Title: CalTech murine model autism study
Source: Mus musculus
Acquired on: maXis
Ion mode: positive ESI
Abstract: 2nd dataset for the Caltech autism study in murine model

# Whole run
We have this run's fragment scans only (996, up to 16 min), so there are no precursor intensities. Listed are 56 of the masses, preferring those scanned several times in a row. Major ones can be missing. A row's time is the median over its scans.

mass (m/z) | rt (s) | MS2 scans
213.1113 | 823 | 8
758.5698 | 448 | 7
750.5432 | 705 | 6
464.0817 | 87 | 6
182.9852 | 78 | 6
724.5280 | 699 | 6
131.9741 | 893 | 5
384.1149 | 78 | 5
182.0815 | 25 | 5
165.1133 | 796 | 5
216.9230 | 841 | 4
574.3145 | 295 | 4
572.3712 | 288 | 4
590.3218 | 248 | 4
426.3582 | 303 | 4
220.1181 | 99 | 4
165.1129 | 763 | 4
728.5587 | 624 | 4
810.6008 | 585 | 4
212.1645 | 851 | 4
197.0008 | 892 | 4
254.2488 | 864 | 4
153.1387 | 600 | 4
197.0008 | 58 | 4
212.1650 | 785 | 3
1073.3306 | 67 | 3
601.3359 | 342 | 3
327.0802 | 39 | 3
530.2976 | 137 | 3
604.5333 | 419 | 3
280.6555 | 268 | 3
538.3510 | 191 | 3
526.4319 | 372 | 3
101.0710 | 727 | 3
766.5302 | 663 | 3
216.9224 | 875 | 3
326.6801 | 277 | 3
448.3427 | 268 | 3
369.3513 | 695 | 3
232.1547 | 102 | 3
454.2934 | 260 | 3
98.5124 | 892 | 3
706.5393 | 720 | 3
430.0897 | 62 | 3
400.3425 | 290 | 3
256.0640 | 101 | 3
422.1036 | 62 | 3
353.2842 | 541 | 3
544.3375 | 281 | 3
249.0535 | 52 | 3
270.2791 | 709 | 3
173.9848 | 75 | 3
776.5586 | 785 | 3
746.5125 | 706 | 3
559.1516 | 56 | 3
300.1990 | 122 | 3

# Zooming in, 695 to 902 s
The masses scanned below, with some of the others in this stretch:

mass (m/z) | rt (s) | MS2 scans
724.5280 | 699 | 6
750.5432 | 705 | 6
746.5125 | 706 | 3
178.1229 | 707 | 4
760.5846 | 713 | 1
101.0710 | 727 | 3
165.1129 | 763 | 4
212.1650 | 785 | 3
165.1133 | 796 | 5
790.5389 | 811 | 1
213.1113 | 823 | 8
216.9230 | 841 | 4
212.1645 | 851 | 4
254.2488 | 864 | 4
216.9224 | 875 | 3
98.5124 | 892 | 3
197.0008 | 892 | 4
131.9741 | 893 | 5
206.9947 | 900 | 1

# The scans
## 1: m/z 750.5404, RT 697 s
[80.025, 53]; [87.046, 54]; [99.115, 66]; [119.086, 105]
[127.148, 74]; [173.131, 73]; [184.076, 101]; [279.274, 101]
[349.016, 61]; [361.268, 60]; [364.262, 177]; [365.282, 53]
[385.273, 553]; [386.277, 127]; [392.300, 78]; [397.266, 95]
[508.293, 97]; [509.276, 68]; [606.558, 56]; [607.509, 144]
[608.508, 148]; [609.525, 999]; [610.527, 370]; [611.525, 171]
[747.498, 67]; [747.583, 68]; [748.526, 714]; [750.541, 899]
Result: Ion formula probably C43H77NO7P+. Class: Glycerophospholipids.
Assigned peaks: m/z 119.086 C9H11+ | m/z 127.148 C9H19+ | m/z 184.076 C12H10NO+ | m/z 385.273 C25H37O3+ | m/z 607.509 C41H67O3+ | m/z 609.525 C41H69O3+ (loss of C2H8NO4P) | m/z 750.541 C43H77NO7P+ (precursor)

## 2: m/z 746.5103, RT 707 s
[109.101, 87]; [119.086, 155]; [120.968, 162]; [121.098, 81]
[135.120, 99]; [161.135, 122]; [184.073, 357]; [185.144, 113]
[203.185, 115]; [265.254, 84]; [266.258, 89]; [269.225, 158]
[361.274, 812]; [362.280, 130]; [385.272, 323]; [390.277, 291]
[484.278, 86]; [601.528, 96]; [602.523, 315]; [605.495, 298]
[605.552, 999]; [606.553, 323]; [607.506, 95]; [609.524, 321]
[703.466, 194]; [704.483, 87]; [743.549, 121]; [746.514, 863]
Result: Ion formula probably C43H73NO7P+. A better scan would help confirm this.
Assigned peaks: m/z 109.101 C8H13+ | m/z 119.086 C9H11+ | m/z 120.968 C2H2O4P+ | m/z 184.073 C5H15NO4P+ | m/z 361.274 C23H37O3+ | m/z 362.280 C23H38O3+• | m/z 385.272 C18H42O6P+ | m/z 390.277 C20H41NO4P+ | m/z 605.495 C37H68NO3P+• | m/z 607.506 C41H67O3+ (loss of C2H6NO4P) | m/z 609.524 C41H69O3+ (loss of C2H4NO4P) | m/z 746.514 C43H73NO7P+ (precursor)

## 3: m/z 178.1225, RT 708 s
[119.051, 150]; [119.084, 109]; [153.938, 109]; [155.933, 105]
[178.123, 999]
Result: Ion formula probably C11H16NO+.

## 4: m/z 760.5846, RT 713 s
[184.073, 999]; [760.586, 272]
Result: C42H83NO8P+; most likely C42H82NO8P as [M+H]+. No structure assigned.
Assigned peaks: m/z 184.073 C5H15NO4P+ | m/z 760.586 C42H83NO8P+ (precursor)

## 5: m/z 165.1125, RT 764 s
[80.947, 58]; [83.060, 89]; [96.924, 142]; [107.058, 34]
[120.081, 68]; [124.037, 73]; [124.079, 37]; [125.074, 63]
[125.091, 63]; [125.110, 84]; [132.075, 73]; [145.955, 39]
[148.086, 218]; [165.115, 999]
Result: Losses from the precursor: NH3 to 148.086. Small ions: 120.081 C8H10N+. Formula: undetermined. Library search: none.

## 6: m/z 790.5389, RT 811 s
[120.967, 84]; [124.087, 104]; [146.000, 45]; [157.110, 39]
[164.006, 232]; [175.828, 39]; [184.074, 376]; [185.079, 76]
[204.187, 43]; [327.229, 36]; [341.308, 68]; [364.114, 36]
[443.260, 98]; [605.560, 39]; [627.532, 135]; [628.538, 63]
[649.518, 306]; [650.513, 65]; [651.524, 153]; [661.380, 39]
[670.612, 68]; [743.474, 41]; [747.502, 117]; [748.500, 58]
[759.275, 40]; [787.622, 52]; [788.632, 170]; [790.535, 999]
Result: Ion formula probably C45H77NO8P+.

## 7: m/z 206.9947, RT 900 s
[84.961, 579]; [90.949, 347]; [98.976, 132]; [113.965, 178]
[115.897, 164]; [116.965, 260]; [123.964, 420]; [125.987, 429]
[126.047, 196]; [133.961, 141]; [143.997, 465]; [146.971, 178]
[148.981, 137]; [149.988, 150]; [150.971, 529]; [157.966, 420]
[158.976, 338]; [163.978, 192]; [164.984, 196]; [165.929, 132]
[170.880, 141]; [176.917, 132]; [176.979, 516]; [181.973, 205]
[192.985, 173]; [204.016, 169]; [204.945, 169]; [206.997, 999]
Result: Likely inorganic or metal-containing ion.

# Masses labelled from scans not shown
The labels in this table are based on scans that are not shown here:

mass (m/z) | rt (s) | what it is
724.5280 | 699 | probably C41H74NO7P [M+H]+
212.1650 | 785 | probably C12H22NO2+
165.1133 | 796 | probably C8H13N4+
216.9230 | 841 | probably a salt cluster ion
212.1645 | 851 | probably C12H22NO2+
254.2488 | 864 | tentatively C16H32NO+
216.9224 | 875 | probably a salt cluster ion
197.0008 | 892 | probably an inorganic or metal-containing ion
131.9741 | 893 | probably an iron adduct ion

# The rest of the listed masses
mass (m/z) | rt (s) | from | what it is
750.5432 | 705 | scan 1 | tentatively C43H77NO7P+
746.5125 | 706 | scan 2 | tentatively C43H73NO7P+
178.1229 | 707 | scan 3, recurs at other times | tentatively C11H16NO+ (perhaps background, or a peak's tail)
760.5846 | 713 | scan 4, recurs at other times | probably C42H82NO8P [M+H]+ (perhaps background, or a peak's tail)
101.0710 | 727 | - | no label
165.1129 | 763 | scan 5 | no label
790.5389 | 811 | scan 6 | tentatively C45H77NO8P+
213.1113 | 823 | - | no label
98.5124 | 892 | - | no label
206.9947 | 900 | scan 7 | probably an inorganic or metal-containing ion